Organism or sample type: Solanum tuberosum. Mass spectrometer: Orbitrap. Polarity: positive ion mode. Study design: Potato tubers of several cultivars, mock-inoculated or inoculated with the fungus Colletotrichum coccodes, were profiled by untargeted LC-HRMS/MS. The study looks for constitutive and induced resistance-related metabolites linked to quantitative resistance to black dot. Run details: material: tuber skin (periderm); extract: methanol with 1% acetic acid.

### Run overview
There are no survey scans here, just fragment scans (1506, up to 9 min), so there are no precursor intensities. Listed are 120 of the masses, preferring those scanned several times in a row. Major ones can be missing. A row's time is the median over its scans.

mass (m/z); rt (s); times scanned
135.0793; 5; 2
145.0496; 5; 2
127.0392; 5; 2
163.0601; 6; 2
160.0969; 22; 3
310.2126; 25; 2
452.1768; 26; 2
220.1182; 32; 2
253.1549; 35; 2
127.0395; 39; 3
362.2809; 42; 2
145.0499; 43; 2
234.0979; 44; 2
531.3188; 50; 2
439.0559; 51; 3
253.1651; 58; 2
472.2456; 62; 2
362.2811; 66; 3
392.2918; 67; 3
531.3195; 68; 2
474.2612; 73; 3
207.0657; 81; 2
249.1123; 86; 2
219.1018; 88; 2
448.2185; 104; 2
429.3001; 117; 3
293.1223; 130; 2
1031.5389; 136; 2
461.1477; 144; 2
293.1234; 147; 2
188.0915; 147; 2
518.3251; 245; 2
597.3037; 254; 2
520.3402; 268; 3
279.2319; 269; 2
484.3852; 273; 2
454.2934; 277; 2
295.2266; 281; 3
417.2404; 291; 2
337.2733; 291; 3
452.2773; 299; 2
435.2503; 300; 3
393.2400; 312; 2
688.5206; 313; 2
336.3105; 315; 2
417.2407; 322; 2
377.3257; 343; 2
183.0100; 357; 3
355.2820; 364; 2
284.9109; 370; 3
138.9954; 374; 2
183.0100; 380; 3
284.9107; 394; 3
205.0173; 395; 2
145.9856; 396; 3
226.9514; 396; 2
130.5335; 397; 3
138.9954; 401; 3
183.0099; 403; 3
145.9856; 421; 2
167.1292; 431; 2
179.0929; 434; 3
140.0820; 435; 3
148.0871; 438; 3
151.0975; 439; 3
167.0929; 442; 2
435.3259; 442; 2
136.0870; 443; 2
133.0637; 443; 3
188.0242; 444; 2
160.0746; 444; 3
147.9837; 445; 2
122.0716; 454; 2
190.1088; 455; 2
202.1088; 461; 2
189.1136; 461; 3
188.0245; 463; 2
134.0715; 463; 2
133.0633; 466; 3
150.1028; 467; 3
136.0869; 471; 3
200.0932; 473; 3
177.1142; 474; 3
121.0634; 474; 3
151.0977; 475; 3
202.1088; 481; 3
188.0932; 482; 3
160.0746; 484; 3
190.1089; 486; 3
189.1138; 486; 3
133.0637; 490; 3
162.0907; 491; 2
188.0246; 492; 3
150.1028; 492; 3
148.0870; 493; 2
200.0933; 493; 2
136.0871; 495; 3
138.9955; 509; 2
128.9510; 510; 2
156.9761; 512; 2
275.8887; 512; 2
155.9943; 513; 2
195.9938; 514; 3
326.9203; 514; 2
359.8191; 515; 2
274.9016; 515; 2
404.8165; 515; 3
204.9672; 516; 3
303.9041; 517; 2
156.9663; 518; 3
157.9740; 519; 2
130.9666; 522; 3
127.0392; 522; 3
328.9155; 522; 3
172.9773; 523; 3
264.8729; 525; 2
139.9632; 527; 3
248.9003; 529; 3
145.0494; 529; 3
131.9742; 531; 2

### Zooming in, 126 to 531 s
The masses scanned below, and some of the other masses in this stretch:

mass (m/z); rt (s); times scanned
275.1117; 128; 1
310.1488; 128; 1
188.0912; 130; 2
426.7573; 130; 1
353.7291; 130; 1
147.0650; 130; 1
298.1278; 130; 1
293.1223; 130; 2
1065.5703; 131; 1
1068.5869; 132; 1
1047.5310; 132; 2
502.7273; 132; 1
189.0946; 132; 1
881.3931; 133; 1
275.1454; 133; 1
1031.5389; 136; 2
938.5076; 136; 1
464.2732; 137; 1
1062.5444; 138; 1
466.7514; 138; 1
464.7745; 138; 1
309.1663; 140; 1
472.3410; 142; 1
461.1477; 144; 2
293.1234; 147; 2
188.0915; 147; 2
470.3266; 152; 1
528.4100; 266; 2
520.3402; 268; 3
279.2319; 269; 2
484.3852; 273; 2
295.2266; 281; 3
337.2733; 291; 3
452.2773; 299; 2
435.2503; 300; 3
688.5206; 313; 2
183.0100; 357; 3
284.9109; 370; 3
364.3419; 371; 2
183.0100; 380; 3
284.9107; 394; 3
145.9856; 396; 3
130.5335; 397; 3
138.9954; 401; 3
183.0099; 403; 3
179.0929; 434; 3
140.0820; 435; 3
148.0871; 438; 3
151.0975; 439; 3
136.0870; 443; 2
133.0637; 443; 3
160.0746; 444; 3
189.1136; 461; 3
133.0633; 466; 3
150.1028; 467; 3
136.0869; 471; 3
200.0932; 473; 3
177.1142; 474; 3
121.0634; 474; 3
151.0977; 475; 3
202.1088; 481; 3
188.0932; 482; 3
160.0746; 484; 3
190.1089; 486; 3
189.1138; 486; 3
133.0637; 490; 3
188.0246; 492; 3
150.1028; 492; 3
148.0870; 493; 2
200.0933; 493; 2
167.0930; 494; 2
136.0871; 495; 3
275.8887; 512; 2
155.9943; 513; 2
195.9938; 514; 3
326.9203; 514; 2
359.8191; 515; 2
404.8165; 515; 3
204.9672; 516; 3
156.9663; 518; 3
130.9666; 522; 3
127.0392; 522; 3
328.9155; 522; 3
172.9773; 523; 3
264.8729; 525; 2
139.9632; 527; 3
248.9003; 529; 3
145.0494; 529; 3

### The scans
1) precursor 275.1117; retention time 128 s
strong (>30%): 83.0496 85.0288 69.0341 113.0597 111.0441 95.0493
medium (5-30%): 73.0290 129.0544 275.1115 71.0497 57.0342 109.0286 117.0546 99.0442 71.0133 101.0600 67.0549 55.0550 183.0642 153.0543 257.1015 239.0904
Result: Ion formula probably C12H19O7+.
Fragment ions:
m/z 55.0550 C4H7+
m/z 57.0342 C3H5O+
m/z 67.0549 C5H7+
m/z 69.0341 C4H5O+
m/z 71.0133 C3H3O2+
m/z 71.0497 C4H7O+
m/z 73.0290 C3H5O2+
m/z 83.0496 C5H7O+ (C7H12O6 lost)
m/z 85.0288 C4H5O2+ (C8H14O5 lost)
m/z 95.0493 C6H7O+ (C6H12O6 lost)
m/z 99.0442 C5H7O2+ (C7H12O5 lost)
m/z 101.0600 C5H9O2+ (C7H10O5 lost)
m/z 109.0286 C6H5O2+ (C6H14O5 lost)
m/z 111.0441 C6H7O2+ (C6H12O5 lost)
m/z 113.0597 C6H9O2+ (C6H10O5 lost)
m/z 117.0546 C5H9O3+ (C7H10O4 lost)
m/z 129.0544 C6H9O3+ (C6H10O4 lost)
m/z 153.0543 C8H9O3+ (C4H10O4 lost)
m/z 257.1015 C12H17O6+ (H2O lost)
m/z 275.1115 C12H19O7+ (precursor)

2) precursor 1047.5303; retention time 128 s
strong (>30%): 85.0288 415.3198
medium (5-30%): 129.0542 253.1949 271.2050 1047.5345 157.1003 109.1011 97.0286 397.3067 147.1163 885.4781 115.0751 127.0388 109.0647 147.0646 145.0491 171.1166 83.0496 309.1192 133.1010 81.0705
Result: C51H83O22+; most likely C51H84O23 as [M+H-H2O]+. No structure assigned.
Fragment ions:
m/z 81.0705 C6H9+
m/z 83.0496 C5H7O+
m/z 85.0288 C4H5O2+
m/z 97.0286 C5H5O2+
m/z 109.0647 C7H9O+
m/z 109.1011 C8H13+
m/z 115.0751 C6H11O2+
m/z 127.0388 C6H7O3+
m/z 129.0542 C6H9O3+
m/z 133.1010 C10H13+
m/z 145.0491 C6H9O4+
m/z 147.0646 C6H11O4+
m/z 147.1163 C11H15+
m/z 171.1166 C13H15+
m/z 253.1949 C19H25+
m/z 271.2050 C19H27O+
m/z 309.1192 C12H21O9+
m/z 415.3198 C27H43O3+
m/z 1047.5345 C51H83O22+ (precursor)
Ranked candidates for C51H84O23 [M+H-H2O]+:
CC(CCC1(O)OC2CC3C4CC=C5CC(OC6OC(COC7OC(CO)C(O)C(O)C7O)C(O)C(O)C6OC6OC(C)C(O)C(O)C6O)CCC5(C)C4CCC3(C)C2C1C)COC1OC(CO)C(O)C(O)C1O, p=0.07
Protodeltonin, CC(CCC1(O)OC2CC3C4CC=C5CC(OC6OC(CO)C(OC7OC(CO)C(O)C(O)C7O)C(O)C6OC6OC(C)C(O)C(O)C6O)CCC5(C)C4CCC3(C)C2C1C)COC1OC(CO)C(O)C(O)C1O, p=0.04
something else, p=0.89

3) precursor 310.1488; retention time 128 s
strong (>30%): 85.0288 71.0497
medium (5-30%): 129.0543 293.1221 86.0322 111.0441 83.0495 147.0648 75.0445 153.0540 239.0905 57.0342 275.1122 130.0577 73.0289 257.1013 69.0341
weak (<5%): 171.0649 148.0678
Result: Neutral losses: NH3 to 293.1221. Fragments with one fitting formula: 85.0288 C4H5O2+, 83.0495 C5H7O+, 75.0445 C3H7O2+, 73.0289 C3H5O2+, 71.0497 C4H7O+, 69.0341 C4H5O+, 57.0342 C3H5O+. Formula candidates: C12H24NO8+, score 0.41; C16H24NO3S+, score 0.11.

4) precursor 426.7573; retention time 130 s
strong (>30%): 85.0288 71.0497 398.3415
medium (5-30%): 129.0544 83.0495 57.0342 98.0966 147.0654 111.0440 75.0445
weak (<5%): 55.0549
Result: Fragments with one fitting formula: 98.0966 C6H12N+, 85.0288 C4H5O2+, 83.0495 C5H7O+, 75.0445 C3H7O2+, 71.0497 C4H7O+, 57.0342 C3H5O+.

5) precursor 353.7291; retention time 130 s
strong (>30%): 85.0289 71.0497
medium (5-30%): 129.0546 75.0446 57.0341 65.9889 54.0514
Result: Fragments with one fitting formula: 85.0289 C4H5O2+, 75.0446 C3H7O2+, 71.0497 C4H7O+, 57.0341 C3H5O+.

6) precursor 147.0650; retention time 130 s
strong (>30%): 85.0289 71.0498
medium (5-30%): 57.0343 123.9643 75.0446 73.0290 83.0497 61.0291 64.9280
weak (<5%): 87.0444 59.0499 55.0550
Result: Ion formula C6H11O4+; adduct and structure open.
Fragment ions:
m/z 55.0550 C4H7+ (C2H4O4 lost)
m/z 57.0343 C3H5O+ (C3H6O3 lost)
m/z 59.0499 C3H7O+ (C3H4O3 lost)
m/z 61.0291 C2H5O2+ (C4H6O2 lost)
m/z 71.0498 C4H7O+ (C2H4O3 lost)
m/z 73.0290 C3H5O2+ (C3H6O2 lost)
m/z 75.0446 C3H7O2+ (C3H4O2 lost)
m/z 83.0497 C5H7O+ (CH2O2 + H2O lost)
m/z 85.0289 C4H5O2+ (C2H6O2 lost)
m/z 87.0444 C4H7O2+ (C2H4O2 lost)

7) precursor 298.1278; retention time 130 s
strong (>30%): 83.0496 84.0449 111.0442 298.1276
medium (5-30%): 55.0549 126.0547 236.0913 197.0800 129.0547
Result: Ion formula probably C14H20NO6+.
Fragment ions:
m/z 55.0549 C4H7+
m/z 83.0496 C5H7O+
m/z 84.0449 C4H6NO+
m/z 111.0442 C6H7O2+ (C8H13NO4 lost)
m/z 126.0547 C6H8NO2+ (C8H12O4 lost)
m/z 129.0547 C6H9O3+ (C8H11NO3 lost)
m/z 236.0913 C12H14NO4+ (C2H6O2 lost)
m/z 298.1276 C14H20NO6+ (precursor)

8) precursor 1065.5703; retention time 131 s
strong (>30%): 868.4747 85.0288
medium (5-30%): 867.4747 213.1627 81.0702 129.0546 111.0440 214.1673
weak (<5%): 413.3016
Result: Ion formula C51H86NO22+; adduct and structure open. What was isolated is the M+1 isotope of that ion.

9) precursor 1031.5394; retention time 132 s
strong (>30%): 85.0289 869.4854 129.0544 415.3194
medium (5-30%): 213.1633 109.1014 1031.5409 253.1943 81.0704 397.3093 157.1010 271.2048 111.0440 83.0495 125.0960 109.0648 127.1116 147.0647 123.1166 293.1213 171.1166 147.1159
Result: Ion formula C51H83O21+; adduct and structure open. This scan alone may not settle the call.
Fragment ions:
m/z 81.0704 C6H9+
m/z 83.0495 C5H7O+
m/z 85.0289 C4H5O2+
m/z 109.0648 C7H9O+
m/z 109.1014 C8H13+
m/z 111.0440 C6H7O2+
m/z 123.1166 C9H15+
m/z 125.0960 C8H13O+
m/z 127.1116 C8H15O+
m/z 129.0544 C6H9O3+
m/z 147.0647 C6H11O4+
m/z 157.1010 C12H13+
m/z 171.1166 C13H15+
m/z 213.1633 C16H21+
m/z 271.2048 C19H27O+
m/z 397.3093 C27H41O2+
m/z 1031.5409 C51H83O21+ (precursor)
Ranked candidates:
Protodioscin, CC(CCC1(O)OC2CC3C4CC=C5CC(OC6OC(CO)C(OC7OC(C)C(O)C(O)C7O)C(O)C6OC6OC(C)C(O)C(O)C6O)CCC5(C)C4CCC3(C)C2C1C)COC1OC(CO)C(O)C(O)C1O as [M+H-H2O]+, p=0.26
Pseudoprotodioscin, CC1=C(CCC(C)COC2OC(CO)C(O)C(O)C2O)OC2CC3C4CC=C5CC(OC6OC(CO)C(OC7OC(C)C(O)C(O)C7O)C(O)C6OC6OC(C)C(O)C(O)C6O)CCC5(C)C4CCC3(C)C12 as [M+H]+, p=0.06
CC(CCC1(O)OC2CC3C4CC=C5CC(OC6OC(CO)C(O)C(OC7OC(C)C(O)C(O)C7O)C6OC6OC(C)C(O)C(O)C6O)CCC5(C)C4CCC3(C)C2C1C)COC1OC(CO)C(O)C(O)C1O as [M+H-H2O]+, p=0.03
something else, p=0.65

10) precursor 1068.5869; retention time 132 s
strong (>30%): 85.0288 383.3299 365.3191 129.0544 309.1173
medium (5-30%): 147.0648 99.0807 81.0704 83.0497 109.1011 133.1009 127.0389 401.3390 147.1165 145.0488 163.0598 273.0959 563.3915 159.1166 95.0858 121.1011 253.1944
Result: Fragments with one fitting formula: 159.1166 C12H15+, 147.1165 C11H15+, 133.1009 C10H13+, 121.1011 C9H13+, 109.1011 C8H13+, 95.0858 C7H11+, 85.0288 C4H5O2+, 83.0497 C5H7O+, 81.0704 C6H9+.

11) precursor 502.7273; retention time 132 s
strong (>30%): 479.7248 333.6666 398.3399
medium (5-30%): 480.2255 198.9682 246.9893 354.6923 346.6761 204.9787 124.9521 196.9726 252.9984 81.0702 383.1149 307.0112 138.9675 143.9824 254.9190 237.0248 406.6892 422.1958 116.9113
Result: Likely inorganic or metal-containing ion.

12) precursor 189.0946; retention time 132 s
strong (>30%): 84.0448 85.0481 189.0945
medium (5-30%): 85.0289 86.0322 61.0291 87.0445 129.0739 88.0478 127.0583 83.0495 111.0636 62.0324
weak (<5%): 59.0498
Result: Ion formula C8H14NO4+; adduct and structure open. What was isolated is the M+1 isotope of that ion.

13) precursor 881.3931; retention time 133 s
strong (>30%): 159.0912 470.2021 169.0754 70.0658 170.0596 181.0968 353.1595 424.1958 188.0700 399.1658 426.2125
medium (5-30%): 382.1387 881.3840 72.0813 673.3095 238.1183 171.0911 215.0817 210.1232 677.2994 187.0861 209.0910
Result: Fragments with one fitting formula: 159.0912 C10H11N2+, 72.0813 C4H10N+, 70.0658 C4H8N+.

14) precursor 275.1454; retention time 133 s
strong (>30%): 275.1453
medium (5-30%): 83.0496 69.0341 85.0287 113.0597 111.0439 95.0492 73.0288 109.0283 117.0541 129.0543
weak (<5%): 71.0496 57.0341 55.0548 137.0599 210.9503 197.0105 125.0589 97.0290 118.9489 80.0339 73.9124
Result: Fragments with one fitting formula: 83.0496 C5H7O+, 73.0288 C3H5O2+, 71.0496 C4H7O+, 69.0341 C4H5O+, 57.0341 C3H5O+, 55.0548 C4H7+.

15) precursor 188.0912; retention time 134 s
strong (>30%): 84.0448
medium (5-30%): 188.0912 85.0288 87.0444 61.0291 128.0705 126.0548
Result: Ion formula C8H14NO4+; adduct and structure open.
Fragment ions:
m/z 61.0291 C2H5O2+ (C6H9NO2 lost)
m/z 84.0448 C4H6NO+ (C4H8O3 lost)
m/z 85.0288 C4H5O2+ (C4H9NO2 lost)
m/z 87.0444 C4H7O2+ (C4H7NO2 lost)
m/z 126.0548 C6H8NO2+ (C2H6O2 lost)
m/z 128.0705 C6H10NO2+ (C2H4O2 lost)
m/z 188.0912 C8H14NO4+ (precursor)

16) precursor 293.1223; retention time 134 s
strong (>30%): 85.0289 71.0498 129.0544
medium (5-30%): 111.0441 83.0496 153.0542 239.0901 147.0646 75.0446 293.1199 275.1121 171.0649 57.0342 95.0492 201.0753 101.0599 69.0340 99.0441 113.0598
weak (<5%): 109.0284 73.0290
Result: Ion formula C12H21O8+; adduct and structure open.
Fragment ions:
m/z 57.0342 C3H5O+
m/z 69.0340 C4H5O+
m/z 71.0498 C4H7O+
m/z 73.0290 C3H5O2+
m/z 75.0446 C3H7O2+
m/z 83.0496 C5H7O+
m/z 85.0289 C4H5O2+
m/z 95.0492 C6H7O+ (C6H14O7 lost)
m/z 99.0441 C5H7O2+ (C7H14O6 lost)
m/z 101.0599 C5H9O2+ (C7H12O6 lost)
m/z 109.0284 C6H5O2+
m/z 111.0441 C6H7O2+ (C6H14O6 lost)
m/z 113.0598 C6H9O2+ (C6H12O6 lost)
m/z 129.0544 C6H9O3+ (C6H12O5 lost)
m/z 147.0646 C6H11O4+ (C6H10O4 lost)
m/z 153.0542 C8H9O3+
m/z 171.0649 C8H11O4+ (C4H10O4 lost)
m/z 201.0753 C9H13O5+ (C3H8O3 lost)
m/z 275.1121 C12H19O7+ (H2O lost)

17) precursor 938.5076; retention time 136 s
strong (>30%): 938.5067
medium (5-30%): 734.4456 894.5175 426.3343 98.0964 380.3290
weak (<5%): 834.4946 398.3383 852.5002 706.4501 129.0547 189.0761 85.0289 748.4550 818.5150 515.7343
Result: Neutral losses: CO2 to 894.5175. Fragments with one fitting formula: 98.0964 C6H12N+, 85.0289 C4H5O2+.

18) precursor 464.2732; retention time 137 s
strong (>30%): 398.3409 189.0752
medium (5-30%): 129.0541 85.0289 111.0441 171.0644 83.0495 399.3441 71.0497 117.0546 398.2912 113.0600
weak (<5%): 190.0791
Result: Fragments with one fitting formula: 117.0546 C5H9O3+, 85.0289 C4H5O2+, 83.0495 C5H7O+, 71.0497 C4H7O+.

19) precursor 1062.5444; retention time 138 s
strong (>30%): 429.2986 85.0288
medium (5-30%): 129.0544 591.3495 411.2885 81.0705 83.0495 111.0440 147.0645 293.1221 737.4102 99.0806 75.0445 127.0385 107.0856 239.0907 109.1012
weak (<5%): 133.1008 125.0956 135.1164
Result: C51H84NO22+; most likely C51H80O22 as [M+NH4]+. No structure assigned. Likely class: Steroids and steroid derivatives.
Fragment ions:
m/z 75.0445 C3H7O2+
m/z 81.0705 C6H9+
m/z 83.0495 C5H7O+
m/z 85.0288 C4H5O2+
m/z 99.0806 C6H11O+
m/z 107.0856 C8H11+
m/z 109.1012 C8H13+
m/z 111.0440 C6H7O2+
m/z 125.0956 C8H13O+
m/z 127.0385 C6H7O3+
m/z 129.0544 C6H9O3+
m/z 133.1008 C10H13+
m/z 135.1164 C10H15+
m/z 239.0907 C12H15O5+
m/z 411.2885 C27H39O3+
m/z 737.4102 C39H61O13+

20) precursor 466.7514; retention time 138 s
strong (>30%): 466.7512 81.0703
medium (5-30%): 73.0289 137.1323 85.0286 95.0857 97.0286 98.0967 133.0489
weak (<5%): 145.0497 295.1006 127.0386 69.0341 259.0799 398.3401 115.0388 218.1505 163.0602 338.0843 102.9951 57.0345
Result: Fragments with one fitting formula: 137.1323 C10H17+, 115.0388 C5H7O3+, 98.0967 C6H12N+, 95.0857 C7H11+, 85.0286 C4H5O2+, 81.0703 C6H9+, 73.0289 C3H5O2+, 69.0341 C4H5O+, 57.0345 C3H5O+.

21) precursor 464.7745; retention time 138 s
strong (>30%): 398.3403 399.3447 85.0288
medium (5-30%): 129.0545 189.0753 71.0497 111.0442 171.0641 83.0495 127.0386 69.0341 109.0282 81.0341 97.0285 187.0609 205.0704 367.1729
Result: Fragments with one fitting formula: 85.0288 C4H5O2+, 83.0495 C5H7O+, 81.0341 C5H5O+, 71.0497 C4H7O+, 69.0341 C4H5O+.

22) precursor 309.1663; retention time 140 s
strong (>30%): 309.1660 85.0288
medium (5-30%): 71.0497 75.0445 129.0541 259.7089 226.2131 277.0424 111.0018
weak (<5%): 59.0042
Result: Fragments with one fitting formula: 85.0288 C4H5O2+, 75.0445 C3H7O2+, 71.0497 C4H7O+. Formula candidates: C12H25N2O7+, score 0.30.

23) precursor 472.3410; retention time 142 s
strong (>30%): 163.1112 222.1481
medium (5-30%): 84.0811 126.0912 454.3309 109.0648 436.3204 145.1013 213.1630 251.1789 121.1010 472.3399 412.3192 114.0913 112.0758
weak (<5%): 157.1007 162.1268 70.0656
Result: Ion formula C29H46NO4+; adduct and structure open.

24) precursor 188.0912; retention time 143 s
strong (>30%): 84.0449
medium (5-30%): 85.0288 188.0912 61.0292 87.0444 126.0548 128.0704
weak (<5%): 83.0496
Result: Ion formula C8H14NO4+; adduct and structure open.
Fragment ions:
m/z 61.0292 C2H5O2+ (C6H9NO2 lost)
m/z 83.0496 C5H7O+ (C3H7NO3 lost)
m/z 84.0449 C4H6NO+ (C4H8O3 lost)
m/z 85.0288 C4H5O2+ (C4H9NO2 lost)
m/z 87.0444 C4H7O2+ (C4H7NO2 lost)
m/z 126.0548 C6H8NO2+ (C2H6O2 lost)
m/z 128.0704 C6H10NO2+ (C2H4O2 lost)
m/z 188.0912 C8H14NO4+ (precursor)

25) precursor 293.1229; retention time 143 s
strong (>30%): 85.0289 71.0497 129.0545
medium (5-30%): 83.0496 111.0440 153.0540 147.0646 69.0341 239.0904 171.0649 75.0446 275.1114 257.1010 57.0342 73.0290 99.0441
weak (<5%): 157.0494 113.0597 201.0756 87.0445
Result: Ion formula C12H21O8+; adduct and structure open.
Fragment ions:
m/z 57.0342 C3H5O+
m/z 69.0341 C4H5O+
m/z 71.0497 C4H7O+
m/z 73.0290 C3H5O2+
m/z 75.0446 C3H7O2+
m/z 83.0496 C5H7O+
m/z 85.0289 C4H5O2+
m/z 87.0445 C4H7O2+
m/z 99.0441 C5H7O2+ (C7H14O6 lost)
m/z 111.0440 C6H7O2+ (C6H14O6 lost)
m/z 113.0597 C6H9O2+ (C6H12O6 lost)
m/z 129.0545 C6H9O3+ (C6H12O5 lost)
m/z 157.0494 C7H9O4+ (C5H12O4 lost)
m/z 171.0649 C8H11O4+ (C4H10O4 lost)
m/z 201.0756 C9H13O5+ (C3H8O3 lost)

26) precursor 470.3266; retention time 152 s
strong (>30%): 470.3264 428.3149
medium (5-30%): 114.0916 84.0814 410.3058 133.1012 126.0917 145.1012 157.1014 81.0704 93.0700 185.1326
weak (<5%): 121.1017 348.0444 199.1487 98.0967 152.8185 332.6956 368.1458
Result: C29H44NO4+; most likely C29H43NO4 as [M+H]+. No structure assigned. Likely class: Steroids and steroid derivatives.
Fragment ions:
m/z 81.0704 C6H9+
m/z 84.0814 C5H10N+
m/z 93.0700 C7H9+
m/z 98.0967 C6H12N+
m/z 114.0916 C6H12NO+
m/z 121.1017 C9H13+
m/z 126.0917 C7H12NO+
m/z 133.1012 C10H13+
m/z 145.1012 C11H13+
m/z 157.1014 C12H13+
m/z 185.1326 C14H17+
m/z 199.1487 C15H19+
m/z 410.3058 C27H40NO2+ (C2H4O2 lost)
m/z 428.3149 C27H42NO3+ (C2H2O lost)
m/z 470.3264 C29H44NO4+ (precursor)
Ranked candidates for C29H43NO4 [M+H]+:
CC(=O)N1CC(C)CC2OC3(CCC4C5CCC6CC(=O)CCC6(C)C5C(=O)C4C3C)C(C)C21, p=0.09
CC(=O)N1CC(C)CCC12OC1CC3C4CCC5CC(=O)C6OC6C5(C)C4CCC3(C)C1C2C, p=0.06
CC(=O)N1CC(C)CCC12OC1CC3C4CCC56OC5C(=O)CCC6(C)C4CCC3(C)C1C2C, p=0.06
something else, p=0.79

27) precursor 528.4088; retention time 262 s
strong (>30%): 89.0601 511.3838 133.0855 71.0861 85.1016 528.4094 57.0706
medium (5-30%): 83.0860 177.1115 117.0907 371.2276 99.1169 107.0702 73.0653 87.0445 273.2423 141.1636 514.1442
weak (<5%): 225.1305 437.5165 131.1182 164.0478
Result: [M+NH4]+ of C26H54O9; probably CCCCCCCCCCOCCOCCOCCOCCOCCOCCOCCOCCO or a near isomer.
Fragment ions:
m/z 57.0706 C4H9+
m/z 71.0861 C5H11+
m/z 73.0653 C4H9O+
m/z 83.0860 C6H11+
m/z 85.1016 C6H13+
m/z 87.0445 C4H7O2+
m/z 89.0601 C4H9O2+
m/z 99.1169 C7H15+
m/z 107.0702 C4H11O3+
m/z 117.0907 C6H13O2+
m/z 133.0855 C6H13O3+
m/z 141.1636 C10H21+
m/z 273.2423 C16H33O3+
m/z 371.2276 C16H35O9+ (C10H23N lost)
m/z 511.3838 C26H55O9+ (NH3 lost)
m/z 528.4094 C26H58NO9+ (precursor)

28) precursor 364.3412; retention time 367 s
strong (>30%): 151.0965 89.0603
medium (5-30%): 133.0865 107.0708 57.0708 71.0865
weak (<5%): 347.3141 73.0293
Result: Tentatively 2-[2-(2-tetradecoxyethoxy)ethoxy]ethanol, CCCCCCCCCCCCCCOCCOCCOCCO or a related isomer (C20H42O4, [M+NH4]+).
Fragment ions:
m/z 57.0708 C4H9+
m/z 71.0865 C5H11+
m/z 73.0293 C3H5O2+
m/z 107.0708 C4H11O3+
m/z 151.0965 C6H15O4+

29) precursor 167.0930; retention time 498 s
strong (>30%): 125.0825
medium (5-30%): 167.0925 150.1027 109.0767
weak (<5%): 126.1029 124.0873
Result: C7H11N4O+; most likely C7H10N4O as [M+H]+. No structure assigned.
Fragment ions:
m/z 109.0767 C6H9N2+ (CH2N2O lost)
m/z 124.0873 C6H10N3+ (HNCO lost)
m/z 125.0825 C5H9N4+ (C2H2O lost)
m/z 167.0925 C7H11N4O+ (precursor)
Ranked candidates for C7H10N4O [M+H]+:
CC(=O)Nc1nc(C)nc(C)n1 (in silico), p=0.09
CC(=O)Nc1nnc(C)c(C)n1 (in silico), p=0.05
N-(4-amino-2-methylpyrimidin-5-yl)acetamide, CC(=O)Nc1cnc(C)nc1N, p=0.04
something else, p=0.82

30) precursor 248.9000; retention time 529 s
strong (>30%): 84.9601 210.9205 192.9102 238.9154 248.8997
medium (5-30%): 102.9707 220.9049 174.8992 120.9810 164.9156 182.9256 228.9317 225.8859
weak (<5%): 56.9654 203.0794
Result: Likely inorganic or metal-containing ion.

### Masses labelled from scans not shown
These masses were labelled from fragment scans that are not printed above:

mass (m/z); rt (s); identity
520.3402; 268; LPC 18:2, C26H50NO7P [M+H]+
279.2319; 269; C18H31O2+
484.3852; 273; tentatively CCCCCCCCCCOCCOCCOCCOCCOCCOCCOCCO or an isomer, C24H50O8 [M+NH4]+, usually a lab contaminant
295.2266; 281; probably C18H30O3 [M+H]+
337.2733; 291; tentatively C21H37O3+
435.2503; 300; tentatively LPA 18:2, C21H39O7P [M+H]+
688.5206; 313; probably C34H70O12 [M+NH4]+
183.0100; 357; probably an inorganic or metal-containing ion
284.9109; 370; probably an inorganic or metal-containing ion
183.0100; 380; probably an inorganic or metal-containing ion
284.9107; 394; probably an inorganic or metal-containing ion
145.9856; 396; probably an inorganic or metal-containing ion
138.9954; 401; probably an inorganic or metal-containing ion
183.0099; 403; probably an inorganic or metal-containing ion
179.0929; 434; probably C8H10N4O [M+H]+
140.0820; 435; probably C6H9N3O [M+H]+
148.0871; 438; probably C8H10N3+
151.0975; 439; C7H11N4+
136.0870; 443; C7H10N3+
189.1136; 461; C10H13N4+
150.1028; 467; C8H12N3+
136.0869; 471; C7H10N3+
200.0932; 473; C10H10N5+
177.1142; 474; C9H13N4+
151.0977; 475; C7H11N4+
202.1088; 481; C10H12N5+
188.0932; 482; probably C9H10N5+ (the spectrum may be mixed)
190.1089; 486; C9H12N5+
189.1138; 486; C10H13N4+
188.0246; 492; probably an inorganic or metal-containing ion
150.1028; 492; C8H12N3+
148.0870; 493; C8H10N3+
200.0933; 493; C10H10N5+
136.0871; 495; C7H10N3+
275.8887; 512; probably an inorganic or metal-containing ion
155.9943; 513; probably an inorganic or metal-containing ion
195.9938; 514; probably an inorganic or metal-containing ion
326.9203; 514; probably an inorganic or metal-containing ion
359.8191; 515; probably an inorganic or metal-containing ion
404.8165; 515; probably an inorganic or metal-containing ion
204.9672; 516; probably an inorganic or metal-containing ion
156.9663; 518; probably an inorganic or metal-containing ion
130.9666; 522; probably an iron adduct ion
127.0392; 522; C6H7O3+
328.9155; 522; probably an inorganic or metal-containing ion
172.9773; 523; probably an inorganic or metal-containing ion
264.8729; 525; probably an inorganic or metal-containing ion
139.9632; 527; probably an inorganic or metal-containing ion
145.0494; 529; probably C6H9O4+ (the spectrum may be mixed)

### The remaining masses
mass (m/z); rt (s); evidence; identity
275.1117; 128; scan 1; tentatively C12H19O7+
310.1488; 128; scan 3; no label
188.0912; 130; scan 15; C8H14NO4+
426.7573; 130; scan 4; no label
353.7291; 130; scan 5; no label
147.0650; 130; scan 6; C6H11O4+
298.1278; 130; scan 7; tentatively C14H20NO6+
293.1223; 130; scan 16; C12H21O8+
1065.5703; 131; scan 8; perhaps an isotope peak of C51H86NO22+
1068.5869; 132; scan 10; no label
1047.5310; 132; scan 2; probably C51H84O23 [M+H-H2O]+
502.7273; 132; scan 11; probably an inorganic or metal-containing ion
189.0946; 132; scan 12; perhaps an isotope peak of C8H14NO4+
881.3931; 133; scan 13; no label
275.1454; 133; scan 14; no label
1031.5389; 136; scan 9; probably C51H83O21+
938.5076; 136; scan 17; no label
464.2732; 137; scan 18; no label
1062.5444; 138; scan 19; probably C51H80O22 [M+NH4]+
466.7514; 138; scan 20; no label
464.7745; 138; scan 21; no label
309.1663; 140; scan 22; no label
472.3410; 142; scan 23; probably C29H46NO4+
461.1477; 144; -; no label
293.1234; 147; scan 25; C12H21O8+
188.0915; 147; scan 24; C8H14NO4+
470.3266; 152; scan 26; probably C29H43NO4 [M+H]+
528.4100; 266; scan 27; likely CCCCCCCCCCOCCOCCOCCOCCOCCOCCOCCOCCO or an isomer, C26H54O9 [M+NH4]+, usually a lab contaminant
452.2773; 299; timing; probably [M+NH4]+ of the molecule that gives 435.2503 (tentatively LPA 18:2)
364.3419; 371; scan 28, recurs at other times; tentatively 2-[2-(2-tetradecoxyethoxy)ethoxy]ethanol or an isomer, C20H42O4 [M+NH4]+, usually a lab contaminant (perhaps background, or a peak's tail)
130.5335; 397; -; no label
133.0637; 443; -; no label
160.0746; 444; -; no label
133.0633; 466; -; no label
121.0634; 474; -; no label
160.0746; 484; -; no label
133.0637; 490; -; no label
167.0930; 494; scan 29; probably C7H10N4O [M+H]+
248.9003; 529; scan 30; probably an inorganic or metal-containing ion

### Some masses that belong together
- At 300 s, 2 masses probably come from one molecule, tentatively LPA 18:2 (C21H39O7P): 435.2503 [M+H]+ and 452.2773 [M+NH4]+.